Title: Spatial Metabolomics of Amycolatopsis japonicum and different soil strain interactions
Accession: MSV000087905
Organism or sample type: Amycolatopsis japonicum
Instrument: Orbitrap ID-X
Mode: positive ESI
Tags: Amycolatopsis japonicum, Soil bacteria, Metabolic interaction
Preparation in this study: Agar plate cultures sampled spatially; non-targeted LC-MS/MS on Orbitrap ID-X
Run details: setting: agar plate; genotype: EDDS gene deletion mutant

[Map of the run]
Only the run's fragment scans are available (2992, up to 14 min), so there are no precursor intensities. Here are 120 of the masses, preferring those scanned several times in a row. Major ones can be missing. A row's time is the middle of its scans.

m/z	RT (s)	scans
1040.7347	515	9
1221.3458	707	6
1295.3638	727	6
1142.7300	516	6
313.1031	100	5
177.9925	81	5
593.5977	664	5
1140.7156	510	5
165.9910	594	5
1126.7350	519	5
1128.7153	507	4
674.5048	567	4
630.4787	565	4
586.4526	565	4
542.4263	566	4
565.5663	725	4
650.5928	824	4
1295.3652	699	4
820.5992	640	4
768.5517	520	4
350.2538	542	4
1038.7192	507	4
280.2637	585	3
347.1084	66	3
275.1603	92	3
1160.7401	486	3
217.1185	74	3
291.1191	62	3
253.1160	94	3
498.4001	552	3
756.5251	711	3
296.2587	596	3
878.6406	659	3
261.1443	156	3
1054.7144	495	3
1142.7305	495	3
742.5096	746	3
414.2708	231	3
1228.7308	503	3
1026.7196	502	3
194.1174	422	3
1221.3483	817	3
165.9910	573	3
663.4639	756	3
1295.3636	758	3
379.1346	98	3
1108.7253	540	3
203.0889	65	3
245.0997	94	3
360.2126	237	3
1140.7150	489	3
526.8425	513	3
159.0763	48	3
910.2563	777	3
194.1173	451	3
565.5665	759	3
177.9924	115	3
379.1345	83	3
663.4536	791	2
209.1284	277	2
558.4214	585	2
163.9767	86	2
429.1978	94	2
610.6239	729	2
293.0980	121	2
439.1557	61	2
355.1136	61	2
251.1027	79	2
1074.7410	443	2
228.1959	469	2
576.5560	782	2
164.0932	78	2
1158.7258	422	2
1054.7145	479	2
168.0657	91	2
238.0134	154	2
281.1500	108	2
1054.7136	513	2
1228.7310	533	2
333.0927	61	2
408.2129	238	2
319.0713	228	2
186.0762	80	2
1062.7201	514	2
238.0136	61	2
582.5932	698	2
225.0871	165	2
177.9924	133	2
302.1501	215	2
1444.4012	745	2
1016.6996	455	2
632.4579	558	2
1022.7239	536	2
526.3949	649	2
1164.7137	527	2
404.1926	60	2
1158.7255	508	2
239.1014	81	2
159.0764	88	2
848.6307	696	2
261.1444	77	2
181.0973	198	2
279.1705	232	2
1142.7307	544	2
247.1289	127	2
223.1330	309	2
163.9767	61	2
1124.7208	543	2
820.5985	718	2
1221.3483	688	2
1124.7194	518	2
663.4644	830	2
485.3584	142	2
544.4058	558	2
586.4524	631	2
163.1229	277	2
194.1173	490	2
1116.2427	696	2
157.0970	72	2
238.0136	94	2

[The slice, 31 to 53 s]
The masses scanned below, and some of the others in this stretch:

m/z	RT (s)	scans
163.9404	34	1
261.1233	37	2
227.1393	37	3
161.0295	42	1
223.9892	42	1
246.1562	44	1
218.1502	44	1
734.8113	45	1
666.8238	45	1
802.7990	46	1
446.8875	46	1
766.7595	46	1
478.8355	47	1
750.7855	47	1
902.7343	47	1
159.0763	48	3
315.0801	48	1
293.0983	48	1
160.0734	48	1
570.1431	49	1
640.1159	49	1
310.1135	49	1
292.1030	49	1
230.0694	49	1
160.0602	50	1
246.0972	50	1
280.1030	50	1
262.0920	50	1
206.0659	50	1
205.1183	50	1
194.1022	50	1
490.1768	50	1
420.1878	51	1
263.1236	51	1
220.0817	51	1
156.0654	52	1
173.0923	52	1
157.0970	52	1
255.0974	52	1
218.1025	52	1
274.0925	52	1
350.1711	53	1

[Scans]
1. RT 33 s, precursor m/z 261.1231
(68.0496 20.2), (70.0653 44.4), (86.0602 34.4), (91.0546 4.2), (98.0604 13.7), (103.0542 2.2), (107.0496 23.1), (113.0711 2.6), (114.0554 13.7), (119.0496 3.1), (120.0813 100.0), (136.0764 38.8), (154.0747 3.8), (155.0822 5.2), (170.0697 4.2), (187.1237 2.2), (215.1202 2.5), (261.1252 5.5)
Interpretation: Ion C14H17N2O3+, likely [M+H]+ of C14H16N2O3; structure open. Likely class: Carboxylic acids and derivatives.
Fragment ions: m/z 261.1252 C14H17N2O3+ precursor; m/z 136.0764 C8H10NO+; m/z 120.0813 C8H10N+; m/z 114.0554 C5H8NO2+; m/z 107.0496 C7H7O+; m/z 98.0604 C5H8NO+; m/z 91.0546 C7H7+; m/z 86.0602 C4H8NO+; m/z 70.0653 C4H8N+; m/z 68.0496 C4H6N+

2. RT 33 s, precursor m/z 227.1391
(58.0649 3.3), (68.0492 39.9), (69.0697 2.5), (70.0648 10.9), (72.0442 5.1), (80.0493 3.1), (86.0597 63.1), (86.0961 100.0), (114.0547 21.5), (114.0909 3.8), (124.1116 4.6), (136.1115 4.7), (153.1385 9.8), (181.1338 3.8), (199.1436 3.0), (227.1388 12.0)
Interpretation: [M+H]+ of C11H18N2O3. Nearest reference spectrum cyclo(L-Leu-L-4-Hyp), CC(C)CC1NC(=O)C2CC(O)CN2C1=O; the fit is partial, so an isomer is as likely.
Fragment ions: m/z 227.1388 C11H19N2O3+ precursor; m/z 199.1436 C10H19N2O2+; m/z 181.1338 C10H17N2O+; m/z 153.1385 C9H17N2+; m/z 136.1115 C9H14N+; m/z 114.0909 C6H12NO+; m/z 114.0547 C5H8NO2+; m/z 86.0961 C5H12N+; m/z 86.0597 C4H8NO+; m/z 68.0492 C4H6N+

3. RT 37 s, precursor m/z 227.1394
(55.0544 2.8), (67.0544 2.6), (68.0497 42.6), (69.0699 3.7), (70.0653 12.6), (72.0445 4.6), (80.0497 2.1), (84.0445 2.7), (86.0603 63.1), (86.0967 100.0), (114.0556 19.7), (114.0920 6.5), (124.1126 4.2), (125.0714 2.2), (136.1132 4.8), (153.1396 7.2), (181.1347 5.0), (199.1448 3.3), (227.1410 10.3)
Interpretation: [M+H]+ of C11H18N2O3. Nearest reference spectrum cyclo(L-Leu-L-4-Hyp), O=C1C(CC(C)C)NC(=O)C2CC(O)CN12; the fit is partial, so an isomer is as likely.
Fragment ions: m/z 227.1410 C11H19N2O3+ precursor; m/z 114.0920 C6H12NO+; m/z 114.0556 C5H8NO2+; m/z 86.0967 C5H12N+; m/z 86.0603 C4H8NO+; m/z 68.0497 C4H6N+

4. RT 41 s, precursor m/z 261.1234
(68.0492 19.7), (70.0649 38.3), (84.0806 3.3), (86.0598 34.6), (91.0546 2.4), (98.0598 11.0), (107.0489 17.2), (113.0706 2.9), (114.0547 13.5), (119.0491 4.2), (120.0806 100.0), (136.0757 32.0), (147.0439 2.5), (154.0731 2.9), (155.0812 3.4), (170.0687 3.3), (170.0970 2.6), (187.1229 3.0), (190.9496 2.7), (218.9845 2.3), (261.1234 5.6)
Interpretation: The ion is C14H17N2O3+.
Fragment ions: m/z 261.1234 C14H17N2O3+ precursor; m/z 136.0757 C8H10NO+; m/z 120.0806 C8H10N+; m/z 119.0491 C8H7O+; m/z 114.0547 C5H8NO2+; m/z 107.0489 C7H7O+; m/z 98.0598 C5H8NO+; m/z 86.0598 C4H8NO+; m/z 70.0649 C4H8N+; m/z 68.0492 C4H6N+

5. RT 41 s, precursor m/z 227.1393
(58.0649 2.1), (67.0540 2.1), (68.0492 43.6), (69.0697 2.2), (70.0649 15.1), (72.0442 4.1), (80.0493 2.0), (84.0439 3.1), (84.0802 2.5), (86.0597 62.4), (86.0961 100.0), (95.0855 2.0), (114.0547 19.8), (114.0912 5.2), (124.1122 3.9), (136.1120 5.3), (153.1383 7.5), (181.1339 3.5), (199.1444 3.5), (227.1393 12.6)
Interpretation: [M+H]+ of C11H18N2O3. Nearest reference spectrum cyclo(L-Leu-L-4-Hyp), CC(C)CC1NC(=O)C2CC(O)CN2C1=O; the fit is partial, so an isomer is as likely.
Fragment ions: m/z 227.1393 C11H19N2O3+ precursor; m/z 199.1444 C10H19N2O2+; m/z 181.1339 C10H17N2O+; m/z 153.1383 C9H17N2+; m/z 136.1120 C9H14N+; m/z 114.0912 C6H12NO+; m/z 114.0547 C5H8NO2+; m/z 86.0961 C5H12N+; m/z 86.0597 C4H8NO+; m/z 68.0492 C4H6N+

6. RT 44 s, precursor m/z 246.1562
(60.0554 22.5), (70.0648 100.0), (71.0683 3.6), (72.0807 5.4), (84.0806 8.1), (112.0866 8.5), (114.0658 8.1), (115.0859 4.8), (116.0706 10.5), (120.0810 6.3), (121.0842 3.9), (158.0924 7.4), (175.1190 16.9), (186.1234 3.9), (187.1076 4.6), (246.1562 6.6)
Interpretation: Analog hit: 2-(2-amino-5-carbamimidamidopentanamido)-3-methylpentanoic acid | CCC(C)C(NC(=O)C(N)CCCN=C(N)N)C(=O)O | [M+H]+ | delta -42.0470 | -C3H6. (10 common, 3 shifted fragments) Formula C9H19N5O3, [M+H]+. The link is tentative.
Fragment ions: m/z 246.1562 C9H20N5O3+ precursor; m/z 187.1076 C8H15N2O3+; m/z 186.1234 C8H16N3O2+; m/z 175.1190 C6H15N4O2+; m/z 158.0924 C6H12N3O2+; m/z 116.0706 C5H10NO2+; m/z 115.0859 C5H11N2O+; m/z 114.0658 C4H8N3O+; m/z 112.0866 C5H10N3+; m/z 84.0806 C5H10N+; m/z 72.0807 C4H10N+; m/z 70.0648 C4H8N+

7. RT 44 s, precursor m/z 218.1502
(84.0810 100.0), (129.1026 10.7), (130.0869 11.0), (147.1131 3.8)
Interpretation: The ion is C9H20N3O3+.
Fragment ions: m/z 130.0869 C6H12NO2+; m/z 129.1026 C6H13N2O+; m/z 84.0810 C5H10N+

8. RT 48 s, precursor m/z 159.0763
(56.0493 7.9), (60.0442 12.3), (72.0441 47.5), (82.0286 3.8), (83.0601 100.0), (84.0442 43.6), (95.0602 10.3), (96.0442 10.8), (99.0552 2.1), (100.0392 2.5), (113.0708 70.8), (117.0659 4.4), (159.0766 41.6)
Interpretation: [M+H]+ of C6H10N2O3. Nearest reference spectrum 5-hydroxyectoine, CC1=NC(C(=O)O)C(O)CN1; the fit is partial, so an isomer is as likely.
Fragment ions: m/z 159.0766 C6H11N2O3+ precursor; m/z 117.0659 C4H9N2O2+; m/z 113.0708 C5H9N2O+; m/z 100.0392 C4H6NO2+; m/z 99.0552 C4H7N2O+; m/z 96.0442 C5H6NO+; m/z 95.0602 C5H7N2+; m/z 84.0442 C4H6NO+; m/z 83.0601 C4H7N2+; m/z 72.0441 C3H6NO+; m/z 60.0442 C2H6NO+; m/z 56.0493 C3H6N+

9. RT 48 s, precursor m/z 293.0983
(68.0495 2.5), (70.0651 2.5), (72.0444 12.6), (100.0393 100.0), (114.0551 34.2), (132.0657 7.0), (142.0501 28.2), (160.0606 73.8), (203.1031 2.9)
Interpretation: Neutral formula C10H16N2O8 ([M+H]+); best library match EDDS, SMILES O=C(O)CC(NCCNC(CC(=O)O)C(=O)O)C(=O)O.
Fragment ions: m/z 203.1031 C8H15N2O4+; m/z 160.0606 C6H10NO4+; m/z 142.0501 C6H8NO3+; m/z 132.0657 C5H10NO3+; m/z 114.0551 C5H8NO2+; m/z 100.0393 C4H6NO2+; m/z 72.0444 C3H6NO+; m/z 70.0651 C4H8N+; m/z 68.0495 C4H6N+

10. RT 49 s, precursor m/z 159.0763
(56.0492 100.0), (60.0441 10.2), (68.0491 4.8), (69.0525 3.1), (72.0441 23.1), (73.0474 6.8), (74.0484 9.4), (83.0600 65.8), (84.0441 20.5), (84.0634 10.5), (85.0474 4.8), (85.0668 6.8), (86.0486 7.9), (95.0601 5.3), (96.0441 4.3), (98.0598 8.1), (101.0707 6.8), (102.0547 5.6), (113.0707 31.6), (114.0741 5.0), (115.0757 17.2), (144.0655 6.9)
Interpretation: The ion is C6H11N2O3+. May be an in-source fragment.
Fragment ions: m/z 113.0707 C5H9N2O+; m/z 102.0547 C4H8NO2+; m/z 101.0707 C4H9N2O+; m/z 98.0598 C5H8NO+; m/z 96.0441 C5H6NO+; m/z 95.0601 C5H7N2+; m/z 84.0441 C4H6NO+; m/z 83.0600 C4H7N2+; m/z 72.0441 C3H6NO+; m/z 68.0491 C4H6N+; m/z 60.0441 C2H6NO+; m/z 56.0492 C3H6N+

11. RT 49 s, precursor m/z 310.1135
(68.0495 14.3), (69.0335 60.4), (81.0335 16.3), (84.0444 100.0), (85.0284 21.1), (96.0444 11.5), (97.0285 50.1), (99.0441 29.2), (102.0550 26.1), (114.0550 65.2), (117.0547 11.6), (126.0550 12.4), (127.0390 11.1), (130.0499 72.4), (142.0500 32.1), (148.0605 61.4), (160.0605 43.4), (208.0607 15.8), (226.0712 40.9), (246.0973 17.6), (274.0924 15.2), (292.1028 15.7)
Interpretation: Ion C11H20NO9+, likely [M+H]+ of C11H19NO9; structure open.
Fragment ions: m/z 292.1028 C11H18NO8+; m/z 274.0924 C11H16NO7+; m/z 246.0973 C10H16NO6+; m/z 226.0712 C10H12NO5+; m/z 208.0607 C10H10NO4+; m/z 160.0605 C6H10NO4+; m/z 148.0605 C5H10NO4+; m/z 142.0500 C6H8NO3+; m/z 130.0499 C5H8NO3+; m/z 127.0390 C6H7O3+; m/z 126.0550 C6H8NO2+; m/z 117.0547 C5H9O3+; m/z 114.0550 C5H8NO2+; m/z 102.0550 C4H8NO2+; m/z 99.0441 C5H7O2+; m/z 97.0285 C5H5O2+; m/z 96.0444 C5H6NO+; m/z 85.0284 C4H5O2+; m/z 84.0444 C4H6NO+; m/z 81.0335 C5H5O+; m/z 69.0335 C4H5O+; m/z 68.0495 C4H6N+
Candidates for C11H19NO9 [M+H]+, with the chance of each: 0.35 O=C(O)CCC(NCC(=O)C(O)C(O)C(O)CO)C(=O)O; 0.65 something else

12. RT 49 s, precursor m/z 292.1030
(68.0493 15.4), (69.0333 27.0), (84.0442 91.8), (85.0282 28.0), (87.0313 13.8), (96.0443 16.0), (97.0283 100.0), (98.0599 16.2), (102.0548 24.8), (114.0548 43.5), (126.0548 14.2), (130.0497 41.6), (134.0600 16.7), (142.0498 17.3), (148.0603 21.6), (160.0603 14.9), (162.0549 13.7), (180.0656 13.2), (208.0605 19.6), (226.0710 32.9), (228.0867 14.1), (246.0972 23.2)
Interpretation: Comes out with scan 11, and the two masses fit one molecule, C11H19NO9, as [M+H]+ there and [M+H-H2O]+ here. That would make the ion C11H18NO8+.
Fragment ions: m/z 246.0972 C10H16NO6+; m/z 228.0867 C10H14NO5+; m/z 226.0710 C10H12NO5+; m/z 208.0605 C10H10NO4+; m/z 180.0656 C9H10NO3+; m/z 162.0549 C9H8NO2+; m/z 160.0603 C6H10NO4+; m/z 148.0603 C5H10NO4+; m/z 142.0498 C6H8NO3+; m/z 134.0600 C8H8NO+; m/z 130.0497 C5H8NO3+; m/z 126.0548 C6H8NO2+; m/z 114.0548 C5H8NO2+; m/z 102.0548 C4H8NO2+; m/z 98.0599 C5H8NO+; m/z 97.0283 C5H5O2+; m/z 96.0443 C5H6NO+; m/z 85.0282 C4H5O2+; m/z 84.0442 C4H6NO+; m/z 69.0333 C4H5O+; m/z 68.0493 C4H6N+

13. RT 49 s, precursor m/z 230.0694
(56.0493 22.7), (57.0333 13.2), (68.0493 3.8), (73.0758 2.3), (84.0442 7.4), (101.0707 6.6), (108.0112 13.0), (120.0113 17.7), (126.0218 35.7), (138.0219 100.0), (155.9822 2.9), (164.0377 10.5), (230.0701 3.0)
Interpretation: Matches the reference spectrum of TES. Formula C6H15NO6S, ion [M+H]+, structure O=S(=O)(O)CCNC(CO)(CO)CO.
Fragment ions: m/z 230.0701 C6H16NO6S+ precursor; m/z 164.0377 C5H10NO3S+; m/z 138.0219 C3H8NO3S+; m/z 126.0218 C2H8NO3S+; m/z 120.0113 C3H6NO2S+; m/z 108.0112 C2H6NO2S+; m/z 57.0333 C3H5O+; m/z 56.0493 C3H6N+

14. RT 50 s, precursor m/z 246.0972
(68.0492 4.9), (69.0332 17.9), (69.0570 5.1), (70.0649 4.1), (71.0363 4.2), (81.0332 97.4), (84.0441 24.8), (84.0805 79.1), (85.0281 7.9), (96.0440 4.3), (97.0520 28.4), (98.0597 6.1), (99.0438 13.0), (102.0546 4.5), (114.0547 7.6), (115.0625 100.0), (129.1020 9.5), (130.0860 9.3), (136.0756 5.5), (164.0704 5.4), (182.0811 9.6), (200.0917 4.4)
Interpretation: The ion is C10H16NO6+.
Fragment ions: m/z 200.0917 C9H14NO4+; m/z 182.0811 C9H12NO3+; m/z 164.0704 C9H10NO2+; m/z 136.0756 C8H10NO+; m/z 130.0860 C6H12NO2+; m/z 114.0547 C5H8NO2+; m/z 102.0546 C4H8NO2+; m/z 99.0438 C5H7O2+; m/z 98.0597 C5H8NO+; m/z 96.0440 C5H6NO+; m/z 85.0281 C4H5O2+; m/z 84.0805 C5H10N+; m/z 84.0441 C4H6NO+; m/z 81.0332 C5H5O+; m/z 70.0649 C4H8N+; m/z 69.0332 C4H5O+; m/z 68.0492 C4H6N+

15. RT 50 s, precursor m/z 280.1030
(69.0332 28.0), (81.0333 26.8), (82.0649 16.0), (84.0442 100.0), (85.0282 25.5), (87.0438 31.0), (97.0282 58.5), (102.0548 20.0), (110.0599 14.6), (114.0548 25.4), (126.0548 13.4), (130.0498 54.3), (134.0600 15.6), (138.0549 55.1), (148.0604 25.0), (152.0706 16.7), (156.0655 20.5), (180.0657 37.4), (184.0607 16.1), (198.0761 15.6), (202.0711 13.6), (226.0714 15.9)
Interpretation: Ion C10H18NO8+, likely [M+H]+ of C10H17NO8; structure open. Likely class: Carboxylic acids and derivatives.
Fragment ions: m/z 226.0714 C10H12NO5+; m/z 202.0711 C8H12NO5+; m/z 198.0761 C9H12NO4+; m/z 184.0607 C8H10NO4+; m/z 180.0657 C9H10NO3+; m/z 156.0655 C7H10NO3+; m/z 152.0706 C8H10NO2+; m/z 148.0604 C5H10NO4+; m/z 138.0549 C7H8NO2+; m/z 134.0600 C8H8NO+; m/z 130.0498 C5H8NO3+; m/z 126.0548 C6H8NO2+; m/z 114.0548 C5H8NO2+; m/z 110.0599 C6H8NO+; m/z 102.0548 C4H8NO2+; m/z 97.0282 C5H5O2+; m/z 87.0438 C4H7O2+; m/z 85.0282 C4H5O2+; m/z 84.0442 C4H6NO+; m/z 82.0649 C5H8N+; m/z 81.0333 C5H5O+; m/z 69.0332 C4H5O+

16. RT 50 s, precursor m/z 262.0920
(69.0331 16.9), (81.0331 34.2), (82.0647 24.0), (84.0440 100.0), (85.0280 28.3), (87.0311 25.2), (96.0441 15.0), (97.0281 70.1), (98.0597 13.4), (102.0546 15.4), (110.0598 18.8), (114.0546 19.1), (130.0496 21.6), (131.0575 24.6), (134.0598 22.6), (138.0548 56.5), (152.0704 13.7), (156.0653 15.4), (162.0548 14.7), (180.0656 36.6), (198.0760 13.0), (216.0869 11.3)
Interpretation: Comes out with scan 15, and together they fit one molecule, C10H17NO8, as [M+H]+ there and [M+H-H2O]+ here. That would make the ion C10H16NO7+.
Fragment ions: m/z 216.0869 C9H14NO5+; m/z 198.0760 C9H12NO4+; m/z 180.0656 C9H10NO3+; m/z 162.0548 C9H8NO2+; m/z 156.0653 C7H10NO3+; m/z 152.0704 C8H10NO2+; m/z 138.0548 C7H8NO2+; m/z 134.0598 C8H8NO+; m/z 130.0496 C5H8NO3+; m/z 114.0546 C5H8NO2+; m/z 110.0598 C6H8NO+; m/z 102.0546 C4H8NO2+; m/z 98.0597 C5H8NO+; m/z 97.0281 C5H5O2+; m/z 96.0441 C5H6NO+; m/z 85.0280 C4H5O2+; m/z 84.0440 C4H6NO+; m/z 82.0647 C5H8N+; m/z 81.0331 C5H5O+; m/z 69.0331 C4H5O+
Candidates for C10H15NO7 [M+H]+, with the chance of each: 0.07 O=C(O)C1CCC(=O)N1CC1(O)OCC(O)C1O (in silico); 0.07 O=C(O)CCC(C(=O)O)N1CC(O)CC1C(=O)O; 0.03 O=C(O)C1CCC(=O)N1CC1OC(O)C(O)C1O (in silico); 0.83 something else

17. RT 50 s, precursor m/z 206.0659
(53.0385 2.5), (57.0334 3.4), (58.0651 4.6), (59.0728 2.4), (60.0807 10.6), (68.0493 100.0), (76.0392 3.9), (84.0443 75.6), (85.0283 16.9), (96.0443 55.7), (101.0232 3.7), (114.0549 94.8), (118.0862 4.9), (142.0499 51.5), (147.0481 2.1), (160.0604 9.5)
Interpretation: The ion is C7H12NO6+.
Fragment ions: m/z 160.0604 C6H10NO4+; m/z 142.0499 C6H8NO3+; m/z 118.0862 C5H12NO2+; m/z 114.0549 C5H8NO2+; m/z 96.0443 C5H6NO+; m/z 85.0283 C4H5O2+; m/z 84.0443 C4H6NO+; m/z 68.0493 C4H6N+; m/z 60.0807 C3H10N+; m/z 58.0651 C3H8N+

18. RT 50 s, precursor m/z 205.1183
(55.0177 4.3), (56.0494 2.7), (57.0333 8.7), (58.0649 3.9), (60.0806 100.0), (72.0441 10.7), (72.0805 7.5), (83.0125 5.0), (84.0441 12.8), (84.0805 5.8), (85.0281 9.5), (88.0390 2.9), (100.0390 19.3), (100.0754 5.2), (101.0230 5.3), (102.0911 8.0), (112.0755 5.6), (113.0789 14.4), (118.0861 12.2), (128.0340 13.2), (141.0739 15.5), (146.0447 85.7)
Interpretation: The ion is C8H17N2O4+.
Fragment ions: m/z 146.0447 C5H8NO4+; m/z 128.0340 C5H6NO3+; m/z 118.0861 C5H12NO2+; m/z 112.0755 C6H10NO+; m/z 102.0911 C5H12NO+; m/z 101.0230 C4H5O3+; m/z 100.0754 C5H10NO+; m/z 100.0390 C4H6NO2+; m/z 85.0281 C4H5O2+; m/z 84.0805 C5H10N+; m/z 84.0441 C4H6NO+; m/z 83.0125 C4H3O2+; m/z 72.0805 C4H10N+; m/z 72.0441 C3H6NO+; m/z 60.0806 C3H10N+; m/z 57.0333 C3H5O+; m/z 55.0177 C3H3O+

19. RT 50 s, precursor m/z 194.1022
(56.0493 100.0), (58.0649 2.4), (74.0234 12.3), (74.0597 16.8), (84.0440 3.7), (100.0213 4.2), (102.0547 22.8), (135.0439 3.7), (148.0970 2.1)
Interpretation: Ion C7H16NO5+, likely [M+H]+ of C7H15NO5; structure open. Likely class: Carboxylic acids and derivatives.
Fragment ions: m/z 102.0547 C4H8NO2+; m/z 74.0597 C3H8NO+; m/z 74.0234 C2H4NO2+; m/z 56.0493 C3H6N+
Candidates for C7H15NO5 [M+H]+, with the chance of each: 0.15 NC(CCOCC(O)CO)C(=O)O (in silico); 0.85 something else

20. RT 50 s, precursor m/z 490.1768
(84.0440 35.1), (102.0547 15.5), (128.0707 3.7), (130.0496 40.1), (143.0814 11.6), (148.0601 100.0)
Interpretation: Reads as magnesium adduct ion (MgC17H30N4O11+).

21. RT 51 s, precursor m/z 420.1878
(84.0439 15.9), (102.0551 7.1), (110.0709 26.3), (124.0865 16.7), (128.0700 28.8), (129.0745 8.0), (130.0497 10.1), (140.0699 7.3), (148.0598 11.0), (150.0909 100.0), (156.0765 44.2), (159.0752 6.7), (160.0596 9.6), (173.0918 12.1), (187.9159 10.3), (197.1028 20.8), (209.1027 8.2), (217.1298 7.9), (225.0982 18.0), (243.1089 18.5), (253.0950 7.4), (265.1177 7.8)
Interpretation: Ion C19H26N5O6+, likely [M+H]+ of C19H25N5O6; structure open.
Fragment ions: m/z 265.1177 C13H17N2O4+; m/z 243.1089 C9H15N4O4+; m/z 225.0982 C9H13N4O3+; m/z 217.1298 C8H17N4O3+; m/z 209.1027 C9H13N4O2+; m/z 197.1028 C8H13N4O2+; m/z 173.0918 C7H13N2O3+; m/z 160.0596 C6H10NO4+; m/z 159.0752 C6H11N2O3+; m/z 156.0765 C6H10N3O2+; m/z 150.0909 C9H12NO+; m/z 148.0598 C5H10NO4+; m/z 140.0699 C7H10NO2+; m/z 130.0497 C5H8NO3+; m/z 128.0700 C6H10NO2+; m/z 124.0865 C6H10N3+; m/z 110.0709 C5H8N3+; m/z 102.0551 C4H8NO2+; m/z 84.0439 C4H6NO+

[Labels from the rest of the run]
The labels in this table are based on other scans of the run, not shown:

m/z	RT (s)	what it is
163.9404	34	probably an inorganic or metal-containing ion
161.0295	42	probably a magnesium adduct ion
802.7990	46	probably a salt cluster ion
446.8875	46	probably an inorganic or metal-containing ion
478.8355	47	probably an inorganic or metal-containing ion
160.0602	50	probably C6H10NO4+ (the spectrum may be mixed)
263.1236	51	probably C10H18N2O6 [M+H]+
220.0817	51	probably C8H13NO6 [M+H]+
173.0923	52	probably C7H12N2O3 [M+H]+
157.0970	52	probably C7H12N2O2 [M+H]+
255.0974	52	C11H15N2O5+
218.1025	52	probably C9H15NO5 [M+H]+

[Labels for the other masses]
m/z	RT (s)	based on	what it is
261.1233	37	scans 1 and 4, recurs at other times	probably C14H16N2O3 [M+H]+ (perhaps background, or a peak's tail)
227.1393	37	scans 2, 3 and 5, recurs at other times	tentatively cyclo(L-Leu-L-4-Hyp) or an isomer, C11H18N2O3 [M+H]+ (perhaps background, or a peak's tail)
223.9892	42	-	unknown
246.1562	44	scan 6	probably C9H19N5O3 [M+H]+
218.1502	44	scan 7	C9H20N3O3+
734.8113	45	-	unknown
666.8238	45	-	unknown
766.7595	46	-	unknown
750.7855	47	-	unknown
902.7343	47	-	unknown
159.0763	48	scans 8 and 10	tentatively 5-hydroxyectoine or an isomer, C6H10N2O3 [M+H]+
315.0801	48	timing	probably [M+Na]+ of the molecule that gives 293.0983 (putatively EDDS)
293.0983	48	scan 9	putatively EDDS, C10H16N2O8 [M+H]+
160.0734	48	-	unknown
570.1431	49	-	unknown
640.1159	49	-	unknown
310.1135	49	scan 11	probably C11H19NO9 [M+H]+
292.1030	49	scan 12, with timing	probably [M+H-H2O]+ of the molecule that gives 310.1135 (C11H19NO9)
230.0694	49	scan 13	putatively TES, C6H15NO6S [M+H]+, usually a lab contaminant
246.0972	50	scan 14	C10H16NO6+
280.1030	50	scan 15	probably C10H17NO8 [M+H]+
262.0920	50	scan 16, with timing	probably [M+H-H2O]+ of the molecule that gives 280.1030 (C10H17NO8)
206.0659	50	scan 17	C7H12NO6+
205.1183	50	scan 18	C8H17N2O4+
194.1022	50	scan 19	probably C7H15NO5 [M+H]+
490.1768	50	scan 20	probably a magnesium adduct ion
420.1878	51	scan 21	probably C19H25N5O6 [M+H]+
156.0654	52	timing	probably [M+H-NH3]+ of the molecule that gives 173.0923 (C7H12N2O3)
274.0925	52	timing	probably [M+H-2H2O]+ of the molecule that gives 310.1135 (C11H19NO9)
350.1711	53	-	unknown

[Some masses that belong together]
- At 48 s, 2 masses probably come from one molecule, putatively EDDS (C10H16N2O8): 293.0983 [M+H]+ and 315.0801 [M+Na]+.
- At 49 s, 3 masses probably come from one molecule, C11H19NO9: 310.1135 [M+H]+, 292.1030 [M+H-H2O]+ and 274.0925 [M+H-2H2O]+.
- At 50 s, 2 masses probably come from one molecule, C10H17NO8: 280.1030 [M+H]+ and 262.0920 [M+H-H2O]+.
- At 52 s, 2 masses probably come from one molecule, C7H12N2O3: 173.0923 [M+H]+ and 156.0654 [M+H-NH3]+.